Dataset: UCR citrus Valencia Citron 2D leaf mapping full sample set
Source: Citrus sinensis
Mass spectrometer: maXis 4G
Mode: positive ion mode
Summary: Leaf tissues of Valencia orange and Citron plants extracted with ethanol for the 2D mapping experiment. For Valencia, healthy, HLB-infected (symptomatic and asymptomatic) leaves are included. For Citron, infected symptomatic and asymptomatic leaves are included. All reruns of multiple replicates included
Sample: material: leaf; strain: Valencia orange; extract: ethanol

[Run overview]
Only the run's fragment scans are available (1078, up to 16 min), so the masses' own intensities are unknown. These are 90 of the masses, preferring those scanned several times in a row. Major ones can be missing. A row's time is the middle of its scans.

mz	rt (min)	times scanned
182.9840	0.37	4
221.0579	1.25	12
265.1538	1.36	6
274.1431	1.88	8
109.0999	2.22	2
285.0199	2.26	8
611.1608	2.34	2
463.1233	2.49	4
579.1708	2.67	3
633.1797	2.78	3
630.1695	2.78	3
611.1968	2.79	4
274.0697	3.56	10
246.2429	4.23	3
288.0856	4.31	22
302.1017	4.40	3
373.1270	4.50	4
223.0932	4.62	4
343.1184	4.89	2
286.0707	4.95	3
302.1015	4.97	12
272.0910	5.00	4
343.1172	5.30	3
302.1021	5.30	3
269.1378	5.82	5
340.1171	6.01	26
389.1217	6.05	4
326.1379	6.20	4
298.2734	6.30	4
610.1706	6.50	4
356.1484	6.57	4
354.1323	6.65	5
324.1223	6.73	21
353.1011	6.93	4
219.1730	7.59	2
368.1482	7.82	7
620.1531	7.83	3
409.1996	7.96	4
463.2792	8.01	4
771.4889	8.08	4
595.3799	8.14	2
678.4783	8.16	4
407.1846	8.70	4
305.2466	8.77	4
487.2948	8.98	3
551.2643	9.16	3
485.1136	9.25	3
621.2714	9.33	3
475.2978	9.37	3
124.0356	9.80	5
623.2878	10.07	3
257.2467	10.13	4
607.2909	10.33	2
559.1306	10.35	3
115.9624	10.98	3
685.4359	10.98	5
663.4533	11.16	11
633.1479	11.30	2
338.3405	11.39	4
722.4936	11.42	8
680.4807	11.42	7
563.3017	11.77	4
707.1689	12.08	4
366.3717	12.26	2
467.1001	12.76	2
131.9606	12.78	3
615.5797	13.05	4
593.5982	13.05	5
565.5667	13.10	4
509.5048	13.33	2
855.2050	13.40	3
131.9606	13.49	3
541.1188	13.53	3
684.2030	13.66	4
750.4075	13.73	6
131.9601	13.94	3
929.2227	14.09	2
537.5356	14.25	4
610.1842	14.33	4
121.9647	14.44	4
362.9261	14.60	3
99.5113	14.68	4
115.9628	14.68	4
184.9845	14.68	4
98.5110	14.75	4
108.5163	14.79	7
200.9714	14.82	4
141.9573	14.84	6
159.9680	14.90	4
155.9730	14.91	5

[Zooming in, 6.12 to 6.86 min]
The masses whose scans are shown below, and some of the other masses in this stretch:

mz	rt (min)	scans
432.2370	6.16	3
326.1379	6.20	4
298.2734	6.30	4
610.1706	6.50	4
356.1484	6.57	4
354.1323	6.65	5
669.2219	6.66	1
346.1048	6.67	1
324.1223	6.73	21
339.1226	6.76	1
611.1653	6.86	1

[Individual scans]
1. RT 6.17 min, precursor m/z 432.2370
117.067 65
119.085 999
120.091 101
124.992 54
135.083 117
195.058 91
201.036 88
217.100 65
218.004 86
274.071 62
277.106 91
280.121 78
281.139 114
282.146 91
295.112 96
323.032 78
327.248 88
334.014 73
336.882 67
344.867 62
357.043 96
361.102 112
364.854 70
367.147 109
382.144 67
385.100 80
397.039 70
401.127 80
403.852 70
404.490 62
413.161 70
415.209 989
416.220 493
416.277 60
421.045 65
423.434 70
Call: Tentative composition C24H34NO6+. A better scan would help confirm this.
Peak assignments: 119.085: C9H11+ | 217.100: C17H13+ | 274.071: C14H12NO5+ | 277.106: C15H17O5+ | 281.139: C15H21O5+ | 415.209: C24H31O6+ (loss of NH3)

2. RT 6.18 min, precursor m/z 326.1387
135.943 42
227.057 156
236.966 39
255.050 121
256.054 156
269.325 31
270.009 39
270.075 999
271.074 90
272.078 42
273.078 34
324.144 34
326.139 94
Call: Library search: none. Candidate ion formulas, none certain: C19H20NO4+, score 0.79. Precursor loses C4H8 to 270.075.

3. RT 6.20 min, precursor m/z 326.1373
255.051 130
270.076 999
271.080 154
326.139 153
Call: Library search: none. Candidate ion formulas, none certain: C19H20NO4+, score 0.83. Precursor loses C4H8 to 270.076.

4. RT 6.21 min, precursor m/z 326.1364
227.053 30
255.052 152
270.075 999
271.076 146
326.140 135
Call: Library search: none. Candidate ion formulas, none certain: C19H20NO4+, score 0.21. Precursor loses C4H8 to 270.075.

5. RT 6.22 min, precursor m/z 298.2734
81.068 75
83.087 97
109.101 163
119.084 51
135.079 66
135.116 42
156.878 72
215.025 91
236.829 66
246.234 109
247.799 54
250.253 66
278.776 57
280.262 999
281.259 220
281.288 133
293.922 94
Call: Composition C18H36NO2+; not identified further.
Peak assignments: 109.101: C8H13+ | 135.079: C9H11O+ | 135.116: C10H15+ | 250.253: C17H32N+ (loss of CH4O2) | 280.262: C18H34NO+ (loss of H2O)

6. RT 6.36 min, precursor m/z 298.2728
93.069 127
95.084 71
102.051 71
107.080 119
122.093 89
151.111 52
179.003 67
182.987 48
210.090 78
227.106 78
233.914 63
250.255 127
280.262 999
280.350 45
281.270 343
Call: Ion C18H36NO2+, likely [M+H]+ of C18H35NO2; structure open. A better scan would help confirm this.
Peak assignments: 93.069: C7H9+ | 151.111: C10H15O+ | 280.262: C18H34NO+ (loss of H2O)

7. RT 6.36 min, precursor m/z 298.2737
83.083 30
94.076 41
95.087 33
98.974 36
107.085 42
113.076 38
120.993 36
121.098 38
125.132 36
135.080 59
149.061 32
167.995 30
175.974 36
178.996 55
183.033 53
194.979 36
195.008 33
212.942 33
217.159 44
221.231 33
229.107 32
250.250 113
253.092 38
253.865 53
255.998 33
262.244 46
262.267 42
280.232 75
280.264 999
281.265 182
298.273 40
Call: Ion C18H36NO2+, likely [M+H]+ of C18H35NO2; structure open.
Possible structures for C18H35NO2 [M+H]+ (probability): 7% 3-dehydrosphingosine, CCCCCCCCCCCCCC=CC(=O)C(N)CO | 5% Cassine, CC(=O)CCCCCCCCCCC1CCC(O)C(C)N1 | 88% other
Peak assignments: 107.085: C8H11+ | 135.080: C9H11O+ | 280.264: C18H34NO+ (loss of H2O) | 298.273: precursor

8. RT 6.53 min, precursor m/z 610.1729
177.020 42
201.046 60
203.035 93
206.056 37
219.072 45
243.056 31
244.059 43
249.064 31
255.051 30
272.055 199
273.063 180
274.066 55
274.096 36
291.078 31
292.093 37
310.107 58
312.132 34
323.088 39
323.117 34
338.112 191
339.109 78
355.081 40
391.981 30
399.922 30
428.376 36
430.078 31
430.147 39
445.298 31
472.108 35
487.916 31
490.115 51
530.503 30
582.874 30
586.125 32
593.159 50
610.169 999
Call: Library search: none. Candidate ion formulas, none certain: C20H37NO18P+, score 0.31.

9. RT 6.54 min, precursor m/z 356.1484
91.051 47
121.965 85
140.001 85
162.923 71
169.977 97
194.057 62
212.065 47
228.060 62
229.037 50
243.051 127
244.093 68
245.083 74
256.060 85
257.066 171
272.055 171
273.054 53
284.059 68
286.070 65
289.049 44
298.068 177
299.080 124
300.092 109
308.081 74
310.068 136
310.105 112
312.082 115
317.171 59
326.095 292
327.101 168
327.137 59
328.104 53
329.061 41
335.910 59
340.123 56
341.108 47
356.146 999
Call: Tentative composition C20H22NO5+.

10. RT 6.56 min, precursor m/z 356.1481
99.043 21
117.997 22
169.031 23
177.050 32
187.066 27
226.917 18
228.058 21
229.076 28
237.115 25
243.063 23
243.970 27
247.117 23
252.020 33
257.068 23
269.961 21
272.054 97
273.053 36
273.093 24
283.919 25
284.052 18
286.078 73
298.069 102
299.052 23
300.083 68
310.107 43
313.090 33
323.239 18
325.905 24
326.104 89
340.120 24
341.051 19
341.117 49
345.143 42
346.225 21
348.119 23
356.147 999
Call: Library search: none. Formula: undetermined. Precursor loses C2H6O to 310.107, C4H8 to 300.083.

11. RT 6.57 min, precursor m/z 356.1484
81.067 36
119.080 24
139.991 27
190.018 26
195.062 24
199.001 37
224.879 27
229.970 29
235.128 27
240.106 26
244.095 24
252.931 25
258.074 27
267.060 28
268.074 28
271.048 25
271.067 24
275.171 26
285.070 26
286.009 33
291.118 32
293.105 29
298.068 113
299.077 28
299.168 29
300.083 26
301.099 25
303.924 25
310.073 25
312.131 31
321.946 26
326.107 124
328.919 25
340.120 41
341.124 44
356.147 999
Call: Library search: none. Formula: undetermined. Precursor loses C4H8 to 300.083.

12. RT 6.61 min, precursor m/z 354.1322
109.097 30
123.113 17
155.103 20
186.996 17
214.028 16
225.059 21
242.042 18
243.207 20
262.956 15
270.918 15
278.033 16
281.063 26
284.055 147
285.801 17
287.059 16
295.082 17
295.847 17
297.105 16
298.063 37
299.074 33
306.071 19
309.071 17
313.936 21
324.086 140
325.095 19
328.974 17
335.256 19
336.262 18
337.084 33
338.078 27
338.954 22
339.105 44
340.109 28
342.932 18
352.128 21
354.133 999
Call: Composition C20H20NO5+; not identified further. A better scan would help confirm this.

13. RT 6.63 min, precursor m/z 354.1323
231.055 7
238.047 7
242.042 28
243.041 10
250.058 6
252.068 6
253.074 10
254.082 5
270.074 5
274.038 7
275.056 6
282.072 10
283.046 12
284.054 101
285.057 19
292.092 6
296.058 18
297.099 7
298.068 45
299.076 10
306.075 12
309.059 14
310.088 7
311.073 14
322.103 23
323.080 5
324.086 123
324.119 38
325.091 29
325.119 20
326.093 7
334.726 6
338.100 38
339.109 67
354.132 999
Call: Composition C20H20NO5+; not identified further.
Peak assignments: 242.042: C13H8NO4+ | 254.082: C15H12NO3+ | 270.074: C15H12NO4+ (loss of C5H8O) | 284.054: C15H10NO5+ (loss of C5H10) | 298.068: C16H12NO5+ (loss of C4H8) | 306.075: C18H12NO4+ | 324.086: C18H14NO5+ (loss of C2H6) | 338.100: C19H16NO5+ (loss of CH4) | 354.132: precursor

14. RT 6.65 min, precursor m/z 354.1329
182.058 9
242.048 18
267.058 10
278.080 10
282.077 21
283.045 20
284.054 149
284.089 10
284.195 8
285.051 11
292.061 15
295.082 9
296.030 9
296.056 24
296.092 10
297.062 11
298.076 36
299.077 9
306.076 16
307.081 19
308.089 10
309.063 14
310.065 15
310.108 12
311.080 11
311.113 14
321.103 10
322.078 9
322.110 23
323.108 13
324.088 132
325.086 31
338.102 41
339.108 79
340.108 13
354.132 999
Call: Composition C20H20NO5+; not identified further.
Peak assignments: 278.080: C17H12NO3+ (loss of C3H8O2) | 282.077: C16H12NO4+ (loss of C4H8O) | 284.054: C15H10NO5+ (loss of C5H10) | 284.089: C16H14NO4+ (loss of C4H6O) | 292.061: C17H10NO4+ | 296.056: C16H10NO5+ (loss of C4H10) | 296.092: C17H14NO4+ (loss of C3H6O) | 306.076: C18H12NO4+ | 308.089: C18H14NO4+ (loss of C2H6O) | 310.108: C18H16NO4+ (loss of C2H4O) | 324.088: C18H14NO5+ (loss of C2H6) | 338.102: C19H16NO5+ (loss of CH4) | 354.132: precursor

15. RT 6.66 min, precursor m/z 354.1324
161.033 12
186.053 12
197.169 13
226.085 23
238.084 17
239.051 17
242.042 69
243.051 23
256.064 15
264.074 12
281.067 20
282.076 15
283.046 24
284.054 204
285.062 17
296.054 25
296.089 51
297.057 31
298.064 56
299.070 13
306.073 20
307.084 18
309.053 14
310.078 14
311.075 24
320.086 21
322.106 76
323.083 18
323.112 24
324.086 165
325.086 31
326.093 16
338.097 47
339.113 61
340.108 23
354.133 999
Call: Composition C20H20NO5+; not identified further.
Peak assignments: 226.085: C14H12NO2+ | 242.042: C13H8NO4+ | 282.076: C16H12NO4+ (loss of C4H8O) | 284.054: C15H10NO5+ (loss of C5H10) | 296.054: C16H10NO5+ (loss of C4H10) | 296.089: C17H14NO4+ (loss of C3H6O) | 306.073: C18H12NO4+ | 322.106: C19H16NO4+ (loss of CH4O) | 324.086: C18H14NO5+ (loss of C2H6) | 354.133: precursor

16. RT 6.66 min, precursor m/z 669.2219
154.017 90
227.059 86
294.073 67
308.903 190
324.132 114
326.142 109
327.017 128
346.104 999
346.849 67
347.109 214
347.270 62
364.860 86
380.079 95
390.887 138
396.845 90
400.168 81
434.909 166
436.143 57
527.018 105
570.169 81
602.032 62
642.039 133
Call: Ion C38H34N2NaO8+, likely [2M+Na]+ of C19H17NO4; structure open. Class: Quinolines and derivatives. This ion alone may not settle the call.

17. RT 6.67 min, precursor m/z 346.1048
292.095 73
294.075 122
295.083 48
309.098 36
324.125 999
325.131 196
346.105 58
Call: Comes out with scan 16, and together they fit one molecule, C19H17NO4, as [2M+Na]+ there and [M+Na]+ here. So this ion is probably C19H17NNaO4+.

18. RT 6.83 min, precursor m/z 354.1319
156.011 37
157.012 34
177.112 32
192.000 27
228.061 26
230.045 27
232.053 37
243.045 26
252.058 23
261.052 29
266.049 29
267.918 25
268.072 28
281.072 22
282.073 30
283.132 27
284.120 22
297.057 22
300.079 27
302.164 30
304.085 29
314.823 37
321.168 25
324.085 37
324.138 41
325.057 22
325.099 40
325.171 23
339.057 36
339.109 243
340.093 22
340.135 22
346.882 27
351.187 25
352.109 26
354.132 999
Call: Tentative composition C20H20NO5+. A better scan would help confirm this.
Peak assignments: 157.012: C6H5O5+ | 230.045: C12H8NO4+ | 261.052: C17H9O3+ | 282.073: C16H12NO4+ (loss of C4H8O) | 283.132: C18H19O3+ (loss of C2HNO2) | 324.085: C18H14NO5+ (loss of C2H6) | 354.132: precursor

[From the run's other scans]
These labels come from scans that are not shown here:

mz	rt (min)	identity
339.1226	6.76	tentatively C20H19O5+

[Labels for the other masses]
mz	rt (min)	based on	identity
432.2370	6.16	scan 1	tentatively C24H34NO6+
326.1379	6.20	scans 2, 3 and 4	unassigned
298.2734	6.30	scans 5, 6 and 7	probably C18H35NO2 [M+H]+
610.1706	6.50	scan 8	unassigned
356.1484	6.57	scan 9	tentatively C20H22NO5+
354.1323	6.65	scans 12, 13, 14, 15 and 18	probably C20H20NO5+
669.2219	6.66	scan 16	probably C19H17NO4 [2M+Na]+
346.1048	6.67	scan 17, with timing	probably [M+Na]+ of the molecule that gives 669.2219 (C19H17NO4)
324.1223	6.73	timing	probably [M+H]+ of the molecule that gives 669.2219 (C19H17NO4)
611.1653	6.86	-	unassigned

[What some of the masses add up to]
- At 6.66 min, 3 masses probably come from one molecule, C19H17NO4: 669.2219 [2M+Na]+, 324.1223 [M+H]+ and 346.1048 [M+Na]+.